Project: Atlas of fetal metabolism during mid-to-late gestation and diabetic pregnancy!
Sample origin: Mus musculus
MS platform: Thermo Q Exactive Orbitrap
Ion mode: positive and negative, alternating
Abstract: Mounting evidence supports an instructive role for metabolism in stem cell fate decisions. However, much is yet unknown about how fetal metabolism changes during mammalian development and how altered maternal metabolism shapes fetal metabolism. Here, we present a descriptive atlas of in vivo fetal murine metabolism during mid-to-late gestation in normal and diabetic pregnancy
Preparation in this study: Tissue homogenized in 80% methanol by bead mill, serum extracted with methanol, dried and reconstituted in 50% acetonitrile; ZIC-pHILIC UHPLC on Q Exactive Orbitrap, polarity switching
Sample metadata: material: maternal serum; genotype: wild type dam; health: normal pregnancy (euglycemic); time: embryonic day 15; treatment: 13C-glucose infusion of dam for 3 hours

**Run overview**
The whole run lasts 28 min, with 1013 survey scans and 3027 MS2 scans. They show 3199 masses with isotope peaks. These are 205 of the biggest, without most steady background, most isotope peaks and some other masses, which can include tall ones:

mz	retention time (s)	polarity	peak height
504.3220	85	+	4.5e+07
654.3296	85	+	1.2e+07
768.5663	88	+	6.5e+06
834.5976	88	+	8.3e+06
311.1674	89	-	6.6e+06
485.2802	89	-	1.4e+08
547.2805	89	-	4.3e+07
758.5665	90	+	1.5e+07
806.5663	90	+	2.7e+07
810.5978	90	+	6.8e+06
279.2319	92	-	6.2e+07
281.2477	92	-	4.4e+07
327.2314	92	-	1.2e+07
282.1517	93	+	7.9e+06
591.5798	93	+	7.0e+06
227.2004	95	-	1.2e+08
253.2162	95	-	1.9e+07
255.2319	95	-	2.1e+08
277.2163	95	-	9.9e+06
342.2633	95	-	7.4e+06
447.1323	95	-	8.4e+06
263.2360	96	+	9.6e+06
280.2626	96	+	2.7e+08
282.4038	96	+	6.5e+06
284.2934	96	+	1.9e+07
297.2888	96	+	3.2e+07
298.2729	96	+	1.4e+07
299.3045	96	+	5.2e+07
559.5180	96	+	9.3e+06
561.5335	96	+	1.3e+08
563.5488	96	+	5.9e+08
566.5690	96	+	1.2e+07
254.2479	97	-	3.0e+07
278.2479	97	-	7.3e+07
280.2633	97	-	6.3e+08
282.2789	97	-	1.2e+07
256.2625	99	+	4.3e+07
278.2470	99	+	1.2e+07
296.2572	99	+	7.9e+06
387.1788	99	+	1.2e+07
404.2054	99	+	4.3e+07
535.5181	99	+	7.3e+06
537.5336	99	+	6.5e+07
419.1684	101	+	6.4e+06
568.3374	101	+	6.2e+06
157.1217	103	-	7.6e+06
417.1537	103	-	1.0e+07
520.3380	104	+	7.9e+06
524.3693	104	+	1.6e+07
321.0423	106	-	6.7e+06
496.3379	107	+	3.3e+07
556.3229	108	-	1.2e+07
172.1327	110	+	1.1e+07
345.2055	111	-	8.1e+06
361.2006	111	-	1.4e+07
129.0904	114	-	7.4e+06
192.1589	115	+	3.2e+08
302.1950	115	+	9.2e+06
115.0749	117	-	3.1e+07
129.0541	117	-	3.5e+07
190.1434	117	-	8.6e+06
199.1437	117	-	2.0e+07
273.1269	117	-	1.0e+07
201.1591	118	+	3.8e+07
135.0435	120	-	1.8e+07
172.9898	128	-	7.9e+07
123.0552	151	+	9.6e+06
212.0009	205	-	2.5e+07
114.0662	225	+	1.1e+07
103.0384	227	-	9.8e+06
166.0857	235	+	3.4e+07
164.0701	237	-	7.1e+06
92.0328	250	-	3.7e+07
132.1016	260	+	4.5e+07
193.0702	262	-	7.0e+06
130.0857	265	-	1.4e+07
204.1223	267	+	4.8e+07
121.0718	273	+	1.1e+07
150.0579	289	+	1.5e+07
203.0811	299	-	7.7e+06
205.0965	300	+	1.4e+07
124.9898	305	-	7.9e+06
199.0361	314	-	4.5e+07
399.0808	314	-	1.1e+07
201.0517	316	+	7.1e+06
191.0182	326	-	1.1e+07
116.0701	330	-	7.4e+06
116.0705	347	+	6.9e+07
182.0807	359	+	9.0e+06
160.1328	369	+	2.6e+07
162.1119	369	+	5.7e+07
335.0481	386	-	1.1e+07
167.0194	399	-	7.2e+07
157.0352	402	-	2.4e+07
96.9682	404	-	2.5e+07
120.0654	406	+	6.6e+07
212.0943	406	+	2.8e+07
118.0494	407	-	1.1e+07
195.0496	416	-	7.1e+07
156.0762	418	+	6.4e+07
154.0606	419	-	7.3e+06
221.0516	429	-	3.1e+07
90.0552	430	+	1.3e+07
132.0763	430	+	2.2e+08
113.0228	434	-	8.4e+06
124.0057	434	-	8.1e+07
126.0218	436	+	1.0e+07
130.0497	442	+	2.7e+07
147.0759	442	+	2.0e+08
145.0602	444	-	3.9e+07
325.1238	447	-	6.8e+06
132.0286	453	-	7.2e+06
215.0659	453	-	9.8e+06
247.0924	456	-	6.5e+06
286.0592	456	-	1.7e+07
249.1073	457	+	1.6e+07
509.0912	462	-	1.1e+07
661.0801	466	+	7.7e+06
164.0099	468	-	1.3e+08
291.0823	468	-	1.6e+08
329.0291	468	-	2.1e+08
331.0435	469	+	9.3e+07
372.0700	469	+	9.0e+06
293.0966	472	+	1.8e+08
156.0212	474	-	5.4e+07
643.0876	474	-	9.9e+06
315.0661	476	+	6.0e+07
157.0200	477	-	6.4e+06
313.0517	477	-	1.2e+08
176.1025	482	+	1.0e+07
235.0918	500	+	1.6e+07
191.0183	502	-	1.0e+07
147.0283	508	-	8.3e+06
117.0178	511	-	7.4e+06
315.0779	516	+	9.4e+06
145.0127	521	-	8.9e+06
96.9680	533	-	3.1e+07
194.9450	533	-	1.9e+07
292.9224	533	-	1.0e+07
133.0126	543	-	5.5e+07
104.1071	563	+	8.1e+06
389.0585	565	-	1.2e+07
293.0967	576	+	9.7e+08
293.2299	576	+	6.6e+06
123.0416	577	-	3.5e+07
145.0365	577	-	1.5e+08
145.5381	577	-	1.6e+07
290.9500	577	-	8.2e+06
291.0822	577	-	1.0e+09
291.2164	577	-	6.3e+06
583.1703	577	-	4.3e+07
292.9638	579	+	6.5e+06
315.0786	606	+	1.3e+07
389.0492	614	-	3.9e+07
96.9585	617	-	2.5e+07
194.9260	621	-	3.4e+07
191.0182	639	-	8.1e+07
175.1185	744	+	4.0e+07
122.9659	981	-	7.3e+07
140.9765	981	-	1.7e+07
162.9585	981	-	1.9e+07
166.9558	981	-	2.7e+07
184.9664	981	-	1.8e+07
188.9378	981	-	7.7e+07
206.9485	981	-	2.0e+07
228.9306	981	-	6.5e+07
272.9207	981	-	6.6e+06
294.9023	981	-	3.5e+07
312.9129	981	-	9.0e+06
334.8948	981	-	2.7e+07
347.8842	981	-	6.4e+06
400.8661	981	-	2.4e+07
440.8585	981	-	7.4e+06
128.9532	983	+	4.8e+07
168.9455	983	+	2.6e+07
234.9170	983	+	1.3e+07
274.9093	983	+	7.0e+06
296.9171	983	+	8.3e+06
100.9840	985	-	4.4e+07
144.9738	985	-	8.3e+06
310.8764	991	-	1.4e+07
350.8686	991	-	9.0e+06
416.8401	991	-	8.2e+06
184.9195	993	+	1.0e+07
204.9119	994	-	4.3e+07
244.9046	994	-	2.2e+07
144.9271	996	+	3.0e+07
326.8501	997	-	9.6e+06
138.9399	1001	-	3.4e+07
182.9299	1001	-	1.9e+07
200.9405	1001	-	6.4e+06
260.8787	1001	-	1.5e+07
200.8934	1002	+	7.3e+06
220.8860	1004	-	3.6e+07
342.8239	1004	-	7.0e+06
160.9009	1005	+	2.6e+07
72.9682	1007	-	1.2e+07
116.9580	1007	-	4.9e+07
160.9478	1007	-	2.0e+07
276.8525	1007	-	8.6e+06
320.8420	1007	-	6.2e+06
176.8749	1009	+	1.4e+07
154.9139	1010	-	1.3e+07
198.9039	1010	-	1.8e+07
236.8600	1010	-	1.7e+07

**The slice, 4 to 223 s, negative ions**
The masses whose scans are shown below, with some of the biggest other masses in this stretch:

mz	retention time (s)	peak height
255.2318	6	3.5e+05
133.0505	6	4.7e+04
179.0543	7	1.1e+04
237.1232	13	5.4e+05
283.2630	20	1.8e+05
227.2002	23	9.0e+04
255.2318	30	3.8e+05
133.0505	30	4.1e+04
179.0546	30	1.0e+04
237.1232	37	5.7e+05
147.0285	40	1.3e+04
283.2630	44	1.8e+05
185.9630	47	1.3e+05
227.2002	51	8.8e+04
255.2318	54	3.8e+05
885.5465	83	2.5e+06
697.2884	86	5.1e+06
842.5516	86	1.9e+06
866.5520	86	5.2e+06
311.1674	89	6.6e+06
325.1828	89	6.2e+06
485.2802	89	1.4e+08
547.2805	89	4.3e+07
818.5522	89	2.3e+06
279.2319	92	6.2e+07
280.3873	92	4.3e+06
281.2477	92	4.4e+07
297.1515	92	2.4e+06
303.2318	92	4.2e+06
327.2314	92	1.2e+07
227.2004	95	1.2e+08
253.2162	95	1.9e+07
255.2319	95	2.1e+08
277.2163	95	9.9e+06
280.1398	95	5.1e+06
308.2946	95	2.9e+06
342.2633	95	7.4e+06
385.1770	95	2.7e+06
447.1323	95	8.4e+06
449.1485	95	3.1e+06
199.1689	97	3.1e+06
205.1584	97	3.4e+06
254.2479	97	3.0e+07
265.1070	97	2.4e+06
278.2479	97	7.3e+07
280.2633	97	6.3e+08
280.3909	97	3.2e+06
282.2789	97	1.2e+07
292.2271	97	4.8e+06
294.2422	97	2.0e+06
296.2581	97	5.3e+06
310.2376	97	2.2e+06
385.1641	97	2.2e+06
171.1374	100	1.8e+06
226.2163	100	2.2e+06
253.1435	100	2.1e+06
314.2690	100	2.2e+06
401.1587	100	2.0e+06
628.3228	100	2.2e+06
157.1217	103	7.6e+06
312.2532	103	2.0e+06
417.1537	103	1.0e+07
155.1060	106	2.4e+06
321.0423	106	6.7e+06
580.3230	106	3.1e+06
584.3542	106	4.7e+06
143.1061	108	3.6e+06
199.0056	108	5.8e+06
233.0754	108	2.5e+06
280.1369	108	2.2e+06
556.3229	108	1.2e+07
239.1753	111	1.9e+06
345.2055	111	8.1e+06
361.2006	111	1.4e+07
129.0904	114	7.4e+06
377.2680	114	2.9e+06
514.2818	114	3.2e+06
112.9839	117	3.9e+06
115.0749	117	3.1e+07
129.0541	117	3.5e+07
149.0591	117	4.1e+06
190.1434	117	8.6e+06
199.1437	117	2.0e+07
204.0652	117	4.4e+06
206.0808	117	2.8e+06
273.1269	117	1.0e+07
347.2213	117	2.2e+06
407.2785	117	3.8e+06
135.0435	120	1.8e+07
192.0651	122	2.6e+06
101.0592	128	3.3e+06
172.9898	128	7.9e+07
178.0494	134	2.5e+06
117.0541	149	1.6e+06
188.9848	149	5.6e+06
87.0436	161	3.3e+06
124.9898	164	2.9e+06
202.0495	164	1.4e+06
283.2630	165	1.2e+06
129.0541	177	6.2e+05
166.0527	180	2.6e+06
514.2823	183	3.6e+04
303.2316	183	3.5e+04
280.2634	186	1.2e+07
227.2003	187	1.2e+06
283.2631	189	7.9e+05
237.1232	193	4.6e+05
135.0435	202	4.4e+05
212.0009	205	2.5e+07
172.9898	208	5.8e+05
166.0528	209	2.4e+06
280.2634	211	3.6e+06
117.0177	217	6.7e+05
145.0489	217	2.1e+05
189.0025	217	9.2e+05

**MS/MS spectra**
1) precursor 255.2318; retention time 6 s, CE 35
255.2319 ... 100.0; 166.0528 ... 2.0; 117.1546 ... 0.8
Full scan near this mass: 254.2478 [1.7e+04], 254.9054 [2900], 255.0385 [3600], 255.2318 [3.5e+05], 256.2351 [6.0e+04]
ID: Ion formula C16H31O2-; adduct and structure open. This scan alone may not settle the call.

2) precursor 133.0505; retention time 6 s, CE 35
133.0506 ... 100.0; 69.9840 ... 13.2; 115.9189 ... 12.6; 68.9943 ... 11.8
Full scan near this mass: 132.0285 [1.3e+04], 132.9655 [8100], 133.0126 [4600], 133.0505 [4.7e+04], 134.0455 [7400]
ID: Tentative composition C5H9O4-.

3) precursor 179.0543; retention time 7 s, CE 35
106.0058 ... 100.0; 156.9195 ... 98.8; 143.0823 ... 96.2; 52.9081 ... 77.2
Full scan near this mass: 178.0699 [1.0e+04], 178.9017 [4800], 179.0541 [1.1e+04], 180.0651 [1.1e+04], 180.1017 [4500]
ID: Tentative composition C6H11O6-. Another ion of the same compound would help confirm this. Some main peaks are unassigned, so the spectrum may be mixed.

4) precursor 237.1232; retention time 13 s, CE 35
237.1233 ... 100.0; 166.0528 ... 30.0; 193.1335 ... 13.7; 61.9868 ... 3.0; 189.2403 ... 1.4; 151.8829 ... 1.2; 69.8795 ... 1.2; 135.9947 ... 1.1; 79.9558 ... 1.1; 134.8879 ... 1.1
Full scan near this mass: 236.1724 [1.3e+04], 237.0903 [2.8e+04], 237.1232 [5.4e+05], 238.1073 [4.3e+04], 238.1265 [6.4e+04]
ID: Tentative composition C12H17N2O3-. This scan alone may not settle the call.

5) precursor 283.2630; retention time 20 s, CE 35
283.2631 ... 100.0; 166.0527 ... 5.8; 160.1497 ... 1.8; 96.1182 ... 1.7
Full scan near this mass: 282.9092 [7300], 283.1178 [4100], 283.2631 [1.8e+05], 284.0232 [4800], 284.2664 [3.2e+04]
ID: Ion formula C18H35O2-; adduct and structure open.

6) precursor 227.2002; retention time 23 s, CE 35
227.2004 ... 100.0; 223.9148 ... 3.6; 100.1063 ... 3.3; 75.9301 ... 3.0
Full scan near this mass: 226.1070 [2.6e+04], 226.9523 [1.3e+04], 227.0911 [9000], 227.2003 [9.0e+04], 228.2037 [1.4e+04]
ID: Tentative composition C14H27O2-.

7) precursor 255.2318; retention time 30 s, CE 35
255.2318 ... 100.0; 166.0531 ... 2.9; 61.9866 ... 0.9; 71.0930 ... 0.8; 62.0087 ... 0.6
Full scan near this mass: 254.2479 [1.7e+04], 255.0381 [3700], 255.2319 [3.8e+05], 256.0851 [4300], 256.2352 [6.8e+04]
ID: Tentative composition C16H31O2-.

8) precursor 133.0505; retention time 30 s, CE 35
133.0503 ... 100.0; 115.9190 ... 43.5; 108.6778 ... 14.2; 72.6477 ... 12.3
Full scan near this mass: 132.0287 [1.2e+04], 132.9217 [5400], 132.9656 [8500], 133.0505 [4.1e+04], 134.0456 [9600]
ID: Tentative composition C5H9O4-. This scan alone may not settle the call.

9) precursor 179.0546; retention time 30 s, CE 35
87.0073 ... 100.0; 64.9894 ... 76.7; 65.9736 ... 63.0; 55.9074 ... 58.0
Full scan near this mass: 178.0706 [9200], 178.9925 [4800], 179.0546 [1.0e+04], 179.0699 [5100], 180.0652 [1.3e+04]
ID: Tentative composition C6H11O6-. Another ion of the same compound would help confirm this.

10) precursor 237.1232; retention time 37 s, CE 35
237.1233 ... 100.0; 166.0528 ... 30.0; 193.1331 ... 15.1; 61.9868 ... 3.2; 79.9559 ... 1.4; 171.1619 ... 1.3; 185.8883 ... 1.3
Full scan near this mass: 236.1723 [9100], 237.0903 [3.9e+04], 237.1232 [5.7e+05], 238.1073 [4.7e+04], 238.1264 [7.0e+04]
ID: Tentative composition C12H17N2O3-. This scan alone may not settle the call.

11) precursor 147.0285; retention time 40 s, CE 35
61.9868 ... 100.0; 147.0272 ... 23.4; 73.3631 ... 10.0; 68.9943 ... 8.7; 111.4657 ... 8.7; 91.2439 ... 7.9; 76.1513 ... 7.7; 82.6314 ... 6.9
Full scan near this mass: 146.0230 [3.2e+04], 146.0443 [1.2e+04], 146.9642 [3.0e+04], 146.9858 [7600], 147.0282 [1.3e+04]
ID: Tentative composition C5H7O5-. This scan alone may not settle the call. Some main peaks are unassigned, so the spectrum may be mixed. The spectrum may be mixed.

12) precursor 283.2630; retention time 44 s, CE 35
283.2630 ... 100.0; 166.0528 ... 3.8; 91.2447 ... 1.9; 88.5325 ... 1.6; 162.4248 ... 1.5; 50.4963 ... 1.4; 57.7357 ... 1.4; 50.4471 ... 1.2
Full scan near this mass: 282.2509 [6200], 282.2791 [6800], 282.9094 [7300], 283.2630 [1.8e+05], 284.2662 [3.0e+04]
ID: Ion formula C18H35O2-; adduct and structure open. This scan alone may not settle the call.

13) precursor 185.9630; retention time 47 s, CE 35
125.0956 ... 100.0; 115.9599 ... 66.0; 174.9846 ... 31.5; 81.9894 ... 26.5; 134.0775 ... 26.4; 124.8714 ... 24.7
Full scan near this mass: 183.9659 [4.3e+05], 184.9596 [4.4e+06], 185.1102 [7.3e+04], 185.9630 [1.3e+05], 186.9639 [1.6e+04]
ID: Likely inorganic or metal-containing ion. This scan alone may not settle the call. Estimated probability 0.78.

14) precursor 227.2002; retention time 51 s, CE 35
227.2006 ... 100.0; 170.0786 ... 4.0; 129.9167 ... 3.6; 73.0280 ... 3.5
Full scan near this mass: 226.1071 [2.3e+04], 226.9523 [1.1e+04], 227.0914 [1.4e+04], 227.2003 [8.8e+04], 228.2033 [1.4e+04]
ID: Tentative composition C14H27O2-. This scan alone may not settle the call.

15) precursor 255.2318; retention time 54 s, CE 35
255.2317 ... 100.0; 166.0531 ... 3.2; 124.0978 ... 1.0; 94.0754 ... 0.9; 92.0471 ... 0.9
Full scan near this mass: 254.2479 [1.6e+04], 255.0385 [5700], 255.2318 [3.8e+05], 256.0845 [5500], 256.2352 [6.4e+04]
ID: Tentative composition C16H31O2-.

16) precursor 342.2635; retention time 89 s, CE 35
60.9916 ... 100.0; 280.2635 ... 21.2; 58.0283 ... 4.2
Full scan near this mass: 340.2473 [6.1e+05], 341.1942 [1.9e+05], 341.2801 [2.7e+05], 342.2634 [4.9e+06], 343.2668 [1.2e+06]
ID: Ion formula C19H36NO4-; adduct and structure open. Another ion of the same compound would help confirm this. Some main peaks are unassigned, so the spectrum may be mixed.

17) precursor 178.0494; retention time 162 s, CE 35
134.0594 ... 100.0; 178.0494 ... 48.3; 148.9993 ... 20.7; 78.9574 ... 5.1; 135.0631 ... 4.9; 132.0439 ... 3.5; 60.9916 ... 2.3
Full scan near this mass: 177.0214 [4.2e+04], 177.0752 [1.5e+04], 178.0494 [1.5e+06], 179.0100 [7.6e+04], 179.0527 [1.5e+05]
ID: Tentative composition C9H8NO3-. The call may need more than this one scan.

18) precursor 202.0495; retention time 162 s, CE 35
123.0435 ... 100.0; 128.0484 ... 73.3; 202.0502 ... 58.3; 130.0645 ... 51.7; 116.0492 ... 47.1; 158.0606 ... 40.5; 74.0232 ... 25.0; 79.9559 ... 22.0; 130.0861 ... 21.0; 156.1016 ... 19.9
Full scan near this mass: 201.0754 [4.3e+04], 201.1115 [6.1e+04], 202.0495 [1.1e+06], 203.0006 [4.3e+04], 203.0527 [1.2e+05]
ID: [M-H]- of C11H9NO3; best candidate, uncertain: Indole-3-pyrubate, O=C(O)C(=O)Cc1c[nH]c2ccccc12. Some main peaks are unassigned, so the spectrum may be mixed.

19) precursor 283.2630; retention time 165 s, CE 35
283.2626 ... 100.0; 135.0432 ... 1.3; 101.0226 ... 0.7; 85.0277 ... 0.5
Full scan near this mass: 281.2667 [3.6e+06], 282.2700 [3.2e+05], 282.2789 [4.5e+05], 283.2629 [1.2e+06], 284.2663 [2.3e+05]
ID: Tentative composition C18H35O2-.

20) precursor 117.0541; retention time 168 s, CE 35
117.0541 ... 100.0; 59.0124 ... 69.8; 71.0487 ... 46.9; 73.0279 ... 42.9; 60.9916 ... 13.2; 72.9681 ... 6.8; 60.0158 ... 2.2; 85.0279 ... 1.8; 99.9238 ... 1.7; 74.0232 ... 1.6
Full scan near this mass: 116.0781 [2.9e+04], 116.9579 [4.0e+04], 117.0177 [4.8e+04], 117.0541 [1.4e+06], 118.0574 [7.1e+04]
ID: Losses from the precursor: CH2O2 to 71.0487, C4H8 to 60.9916.

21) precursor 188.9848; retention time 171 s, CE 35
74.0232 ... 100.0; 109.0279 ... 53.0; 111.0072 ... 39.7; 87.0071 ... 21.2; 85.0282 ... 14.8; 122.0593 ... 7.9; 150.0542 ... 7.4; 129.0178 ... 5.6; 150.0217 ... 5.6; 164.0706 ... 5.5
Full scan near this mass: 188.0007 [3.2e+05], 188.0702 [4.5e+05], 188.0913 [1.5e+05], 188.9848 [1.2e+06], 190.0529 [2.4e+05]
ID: Tentative composition C6H5O5S-. The call may need more than this one scan. Some main peaks are unassigned, so the spectrum may be mixed.

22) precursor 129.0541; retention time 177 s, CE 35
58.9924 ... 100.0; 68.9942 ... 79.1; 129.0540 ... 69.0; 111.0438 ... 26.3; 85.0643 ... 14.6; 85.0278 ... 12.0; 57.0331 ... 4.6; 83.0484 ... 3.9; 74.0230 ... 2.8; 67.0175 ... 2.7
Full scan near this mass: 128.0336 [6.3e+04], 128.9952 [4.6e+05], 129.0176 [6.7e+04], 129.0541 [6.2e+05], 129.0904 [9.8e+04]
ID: Unassigned. The spectrum may be mixed.

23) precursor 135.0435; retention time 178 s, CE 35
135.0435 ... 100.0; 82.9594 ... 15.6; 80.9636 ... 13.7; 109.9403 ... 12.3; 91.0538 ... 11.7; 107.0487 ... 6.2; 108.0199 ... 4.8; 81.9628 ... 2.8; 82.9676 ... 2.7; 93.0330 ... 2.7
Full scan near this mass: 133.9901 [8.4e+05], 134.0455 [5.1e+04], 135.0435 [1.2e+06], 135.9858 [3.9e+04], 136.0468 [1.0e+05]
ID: Losses from the precursor: CO to 107.0487, C2H2O to 93.0330, CO2 to 91.0538. Fragments with one fitting formula: 108.0199 C4H2N3O-.

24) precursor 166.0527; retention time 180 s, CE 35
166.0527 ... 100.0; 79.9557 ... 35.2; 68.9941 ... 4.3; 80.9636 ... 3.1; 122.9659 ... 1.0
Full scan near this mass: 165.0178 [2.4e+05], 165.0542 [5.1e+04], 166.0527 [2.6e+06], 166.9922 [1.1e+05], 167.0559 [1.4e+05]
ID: Likely inorganic or metal-containing ion. This scan alone may not settle the call. Estimated probability 0.78.

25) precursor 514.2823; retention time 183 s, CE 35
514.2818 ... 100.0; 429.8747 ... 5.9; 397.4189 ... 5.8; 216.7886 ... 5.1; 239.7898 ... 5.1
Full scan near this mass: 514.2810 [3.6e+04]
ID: Tentative composition C26H44NO7S-.

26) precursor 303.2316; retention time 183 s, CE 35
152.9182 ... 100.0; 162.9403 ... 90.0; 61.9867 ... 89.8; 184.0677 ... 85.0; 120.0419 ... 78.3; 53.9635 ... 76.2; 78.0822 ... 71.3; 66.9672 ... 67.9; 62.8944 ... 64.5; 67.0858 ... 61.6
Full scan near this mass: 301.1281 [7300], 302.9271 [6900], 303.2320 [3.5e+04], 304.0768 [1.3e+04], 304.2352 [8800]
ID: Tentative composition C20H31O2-. Some main peaks are unassigned, so the spectrum may be mixed.

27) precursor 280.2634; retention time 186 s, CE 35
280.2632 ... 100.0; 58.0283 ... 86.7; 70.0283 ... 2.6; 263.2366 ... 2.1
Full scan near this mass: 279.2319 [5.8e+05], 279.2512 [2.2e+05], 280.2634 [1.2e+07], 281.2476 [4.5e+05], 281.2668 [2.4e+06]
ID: Ion formula C18H34NO-; adduct and structure open.

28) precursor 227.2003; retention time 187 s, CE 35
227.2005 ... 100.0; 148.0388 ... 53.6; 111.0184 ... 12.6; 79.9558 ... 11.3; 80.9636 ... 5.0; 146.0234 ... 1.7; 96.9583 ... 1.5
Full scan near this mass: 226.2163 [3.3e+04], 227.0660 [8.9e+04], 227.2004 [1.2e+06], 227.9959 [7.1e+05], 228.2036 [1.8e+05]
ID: Tentative composition C14H27O2-. This scan alone may not settle the call.

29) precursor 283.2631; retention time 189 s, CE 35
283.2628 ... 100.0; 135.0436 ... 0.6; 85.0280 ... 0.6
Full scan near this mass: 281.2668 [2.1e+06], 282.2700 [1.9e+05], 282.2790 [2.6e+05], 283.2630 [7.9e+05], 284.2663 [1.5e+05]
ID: Tentative composition C18H35O2-.

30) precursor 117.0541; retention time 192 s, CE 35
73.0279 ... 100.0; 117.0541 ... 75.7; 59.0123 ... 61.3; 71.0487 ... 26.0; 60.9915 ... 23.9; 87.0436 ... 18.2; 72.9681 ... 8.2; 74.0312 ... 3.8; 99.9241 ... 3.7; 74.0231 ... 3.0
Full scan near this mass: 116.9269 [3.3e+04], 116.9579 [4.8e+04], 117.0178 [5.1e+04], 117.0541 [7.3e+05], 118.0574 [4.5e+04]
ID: Losses from the precursor: CH2O to 87.0436, CH2O2 to 71.0487, C4H8 to 60.9915.

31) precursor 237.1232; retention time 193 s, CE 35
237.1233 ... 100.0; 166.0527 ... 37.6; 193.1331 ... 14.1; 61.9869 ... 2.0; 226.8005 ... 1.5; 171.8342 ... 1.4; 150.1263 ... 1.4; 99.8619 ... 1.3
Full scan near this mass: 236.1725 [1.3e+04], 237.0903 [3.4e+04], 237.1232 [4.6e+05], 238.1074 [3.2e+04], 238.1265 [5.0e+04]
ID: Tentative composition C12H17N2O3-. This scan alone may not settle the call.

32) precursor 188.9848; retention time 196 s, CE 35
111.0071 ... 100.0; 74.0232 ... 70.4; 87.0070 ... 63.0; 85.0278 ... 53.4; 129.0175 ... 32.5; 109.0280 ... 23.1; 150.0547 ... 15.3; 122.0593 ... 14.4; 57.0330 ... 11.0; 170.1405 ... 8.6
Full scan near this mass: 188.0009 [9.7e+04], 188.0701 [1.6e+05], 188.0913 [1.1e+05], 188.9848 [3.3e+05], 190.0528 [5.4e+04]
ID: Losses from the precursor: SO3 to 109.0280.

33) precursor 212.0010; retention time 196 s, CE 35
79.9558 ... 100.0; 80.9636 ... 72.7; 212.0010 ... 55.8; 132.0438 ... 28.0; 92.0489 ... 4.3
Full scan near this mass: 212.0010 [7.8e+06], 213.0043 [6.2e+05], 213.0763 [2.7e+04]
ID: Ion formula C8H6NO4S-; adduct and structure open. This scan alone may not settle the call. Some main peaks are unassigned, so the spectrum may be mixed.

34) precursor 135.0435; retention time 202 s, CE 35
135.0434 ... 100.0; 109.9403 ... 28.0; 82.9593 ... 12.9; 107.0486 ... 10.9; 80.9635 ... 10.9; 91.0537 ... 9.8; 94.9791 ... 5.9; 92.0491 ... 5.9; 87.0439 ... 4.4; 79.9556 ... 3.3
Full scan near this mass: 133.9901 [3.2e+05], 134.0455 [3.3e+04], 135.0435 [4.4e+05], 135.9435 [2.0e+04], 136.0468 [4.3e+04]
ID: Losses from the precursor: CO to 107.0486, CO2 to 91.0537.

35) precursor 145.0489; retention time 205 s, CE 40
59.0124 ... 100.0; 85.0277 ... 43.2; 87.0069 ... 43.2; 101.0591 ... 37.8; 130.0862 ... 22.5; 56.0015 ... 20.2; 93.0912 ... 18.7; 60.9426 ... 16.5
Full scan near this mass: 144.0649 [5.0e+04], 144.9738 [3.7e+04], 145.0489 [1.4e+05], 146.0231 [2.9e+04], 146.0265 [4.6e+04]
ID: Losses from the precursor: CO2 to 101.0591, C2H4O2 to 85.0277.

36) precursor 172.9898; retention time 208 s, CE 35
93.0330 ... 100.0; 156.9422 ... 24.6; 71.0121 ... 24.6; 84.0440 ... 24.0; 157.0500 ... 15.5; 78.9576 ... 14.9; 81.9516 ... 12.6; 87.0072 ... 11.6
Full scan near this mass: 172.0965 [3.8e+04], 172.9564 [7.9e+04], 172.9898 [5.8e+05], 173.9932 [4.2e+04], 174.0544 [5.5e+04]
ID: Ion formula C6H5O4S-; adduct and structure open. This scan alone may not settle the call. Some main peaks are unassigned, so the spectrum may be mixed.

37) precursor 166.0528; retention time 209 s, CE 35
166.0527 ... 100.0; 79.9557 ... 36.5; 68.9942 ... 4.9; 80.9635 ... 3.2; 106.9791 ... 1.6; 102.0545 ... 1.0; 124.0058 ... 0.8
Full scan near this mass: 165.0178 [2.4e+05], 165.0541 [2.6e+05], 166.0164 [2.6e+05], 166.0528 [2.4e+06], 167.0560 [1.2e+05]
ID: Likely inorganic or metal-containing ion. This scan alone may not settle the call. Estimated probability 0.78.

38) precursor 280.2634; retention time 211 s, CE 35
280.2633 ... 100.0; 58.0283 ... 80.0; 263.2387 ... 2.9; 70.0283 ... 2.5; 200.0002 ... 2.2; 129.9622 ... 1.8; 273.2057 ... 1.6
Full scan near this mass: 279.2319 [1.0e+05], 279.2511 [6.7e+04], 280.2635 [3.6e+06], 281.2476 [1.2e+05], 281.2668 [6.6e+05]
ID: Ion formula C18H34NO-; adduct and structure open.

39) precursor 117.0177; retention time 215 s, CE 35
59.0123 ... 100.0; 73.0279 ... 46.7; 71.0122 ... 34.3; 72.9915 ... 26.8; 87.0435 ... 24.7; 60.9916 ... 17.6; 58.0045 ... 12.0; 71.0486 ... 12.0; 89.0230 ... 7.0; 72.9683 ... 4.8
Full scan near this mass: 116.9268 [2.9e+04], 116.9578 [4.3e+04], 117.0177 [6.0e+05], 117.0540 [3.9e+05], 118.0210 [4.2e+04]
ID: Losses from the precursor: CO2 to 73.0279, CH2O2 to 71.0122.

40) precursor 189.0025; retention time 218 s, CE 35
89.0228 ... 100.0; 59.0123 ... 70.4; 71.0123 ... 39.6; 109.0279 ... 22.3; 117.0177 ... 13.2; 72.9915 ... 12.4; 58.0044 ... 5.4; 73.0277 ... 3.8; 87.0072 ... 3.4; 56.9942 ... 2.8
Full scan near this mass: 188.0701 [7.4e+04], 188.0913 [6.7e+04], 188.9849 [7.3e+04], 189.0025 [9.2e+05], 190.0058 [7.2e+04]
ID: Tentative composition C6H5O7-. This scan alone may not settle the call. Some main peaks are unassigned, so the spectrum may be mixed.

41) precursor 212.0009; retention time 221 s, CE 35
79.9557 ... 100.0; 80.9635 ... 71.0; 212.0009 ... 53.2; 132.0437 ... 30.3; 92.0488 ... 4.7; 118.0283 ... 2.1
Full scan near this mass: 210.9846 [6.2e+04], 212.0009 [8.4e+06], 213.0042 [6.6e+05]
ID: Ion formula C8H6NO4S-; adduct and structure open. This scan alone may not settle the call. Some main peaks are unassigned, so the spectrum may be mixed.

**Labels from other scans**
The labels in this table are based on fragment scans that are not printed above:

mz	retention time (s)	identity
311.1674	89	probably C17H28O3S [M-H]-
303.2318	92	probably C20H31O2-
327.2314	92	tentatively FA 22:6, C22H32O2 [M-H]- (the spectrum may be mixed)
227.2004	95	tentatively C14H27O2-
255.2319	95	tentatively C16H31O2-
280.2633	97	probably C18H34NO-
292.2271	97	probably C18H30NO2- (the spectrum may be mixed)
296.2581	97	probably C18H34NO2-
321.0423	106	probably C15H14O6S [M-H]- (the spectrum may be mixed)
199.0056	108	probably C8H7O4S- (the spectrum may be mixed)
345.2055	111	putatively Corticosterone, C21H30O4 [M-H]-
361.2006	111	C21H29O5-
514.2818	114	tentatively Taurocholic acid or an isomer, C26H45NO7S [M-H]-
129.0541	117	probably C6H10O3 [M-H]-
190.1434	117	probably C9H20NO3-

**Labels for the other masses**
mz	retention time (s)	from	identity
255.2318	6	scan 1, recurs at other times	probably C16H31O2- (perhaps background, or a peak's tail)
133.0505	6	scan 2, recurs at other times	tentatively C5H9O4- (perhaps background, or a peak's tail)
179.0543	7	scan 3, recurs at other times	tentatively C6H11O6- (the spectrum may be mixed) (perhaps background, or a peak's tail)
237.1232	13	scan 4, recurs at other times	tentatively C12H17N2O3- (perhaps background, or a peak's tail)
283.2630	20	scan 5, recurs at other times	probably C18H35O2- (perhaps background, or a peak's tail)
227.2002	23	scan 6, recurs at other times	tentatively C14H27O2- (perhaps background, or a peak's tail)
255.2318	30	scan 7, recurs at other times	tentatively C16H31O2- (perhaps background, or a peak's tail)
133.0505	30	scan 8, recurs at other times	tentatively C5H9O4- (perhaps background, or a peak's tail)
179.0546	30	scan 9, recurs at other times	tentatively C6H11O6- (perhaps background, or a peak's tail)
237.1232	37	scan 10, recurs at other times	tentatively C12H17N2O3- (perhaps background, or a peak's tail)
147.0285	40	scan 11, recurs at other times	tentatively C5H7O5- (the spectrum may be mixed) (perhaps background, or a peak's tail)
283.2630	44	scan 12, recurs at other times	probably C18H35O2- (perhaps background, or a peak's tail)
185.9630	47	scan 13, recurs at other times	probably an inorganic or metal-containing ion (perhaps background, or a peak's tail)
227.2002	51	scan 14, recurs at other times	tentatively C14H27O2- (perhaps background, or a peak's tail)
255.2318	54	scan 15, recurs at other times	tentatively C16H31O2- (perhaps background, or a peak's tail)
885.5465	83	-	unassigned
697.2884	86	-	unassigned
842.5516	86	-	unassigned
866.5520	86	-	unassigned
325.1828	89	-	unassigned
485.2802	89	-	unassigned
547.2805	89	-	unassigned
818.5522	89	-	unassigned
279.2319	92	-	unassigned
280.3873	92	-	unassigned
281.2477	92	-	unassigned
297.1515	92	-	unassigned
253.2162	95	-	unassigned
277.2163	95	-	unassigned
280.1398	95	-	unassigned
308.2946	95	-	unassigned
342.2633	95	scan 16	probably C19H36NO4- (the spectrum may be mixed)
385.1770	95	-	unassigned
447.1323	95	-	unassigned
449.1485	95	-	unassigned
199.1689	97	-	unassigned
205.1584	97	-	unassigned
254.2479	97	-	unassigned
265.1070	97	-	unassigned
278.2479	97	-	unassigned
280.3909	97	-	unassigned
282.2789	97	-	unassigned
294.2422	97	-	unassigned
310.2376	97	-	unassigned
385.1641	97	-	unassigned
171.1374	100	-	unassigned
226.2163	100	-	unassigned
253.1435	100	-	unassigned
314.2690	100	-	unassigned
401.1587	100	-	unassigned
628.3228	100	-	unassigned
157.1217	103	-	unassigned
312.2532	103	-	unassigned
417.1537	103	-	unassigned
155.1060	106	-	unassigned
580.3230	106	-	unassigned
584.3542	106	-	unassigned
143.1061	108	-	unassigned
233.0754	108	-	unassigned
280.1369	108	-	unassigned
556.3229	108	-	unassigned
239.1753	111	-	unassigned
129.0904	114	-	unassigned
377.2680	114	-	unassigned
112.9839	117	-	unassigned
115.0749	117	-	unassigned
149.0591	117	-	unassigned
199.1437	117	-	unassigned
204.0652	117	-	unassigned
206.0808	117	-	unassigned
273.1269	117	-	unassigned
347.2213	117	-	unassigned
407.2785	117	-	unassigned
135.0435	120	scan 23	unassigned
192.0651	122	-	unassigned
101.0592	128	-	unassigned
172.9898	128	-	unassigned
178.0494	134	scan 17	tentatively C9H8NO3-
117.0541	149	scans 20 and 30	unassigned
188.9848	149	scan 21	tentatively C6H5O5S- (the spectrum may be mixed)
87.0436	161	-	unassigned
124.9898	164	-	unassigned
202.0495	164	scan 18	tentatively Indole-3-pyrubate, C11H9NO3 [M-H]- (the spectrum may be mixed)
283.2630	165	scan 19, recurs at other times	tentatively C18H35O2- (perhaps background, or a peak's tail)
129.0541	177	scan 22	unassigned
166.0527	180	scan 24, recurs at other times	probably an inorganic or metal-containing ion (perhaps background, or a peak's tail)
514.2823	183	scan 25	tentatively C26H44NO7S-
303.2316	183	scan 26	tentatively C20H31O2- (the spectrum may be mixed)
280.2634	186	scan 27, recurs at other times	probably C18H34NO- (perhaps background, or a peak's tail)
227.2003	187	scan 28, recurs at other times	tentatively C14H27O2- (perhaps background, or a peak's tail)
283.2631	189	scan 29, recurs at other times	tentatively C18H35O2- (perhaps background, or a peak's tail)
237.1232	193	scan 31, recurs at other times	tentatively C12H17N2O3- (perhaps background, or a peak's tail)
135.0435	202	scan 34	unassigned
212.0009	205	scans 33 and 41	probably C8H6NO4S- (the spectrum may be mixed)
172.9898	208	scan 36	probably C6H5O4S- (the spectrum may be mixed)
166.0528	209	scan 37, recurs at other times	probably an inorganic or metal-containing ion (perhaps background, or a peak's tail)
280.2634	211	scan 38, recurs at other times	probably C18H34NO- (perhaps background, or a peak's tail)
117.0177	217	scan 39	unassigned
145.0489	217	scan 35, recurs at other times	unassigned (perhaps background, or a peak's tail)
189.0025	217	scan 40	tentatively C6H5O7- (the spectrum may be mixed)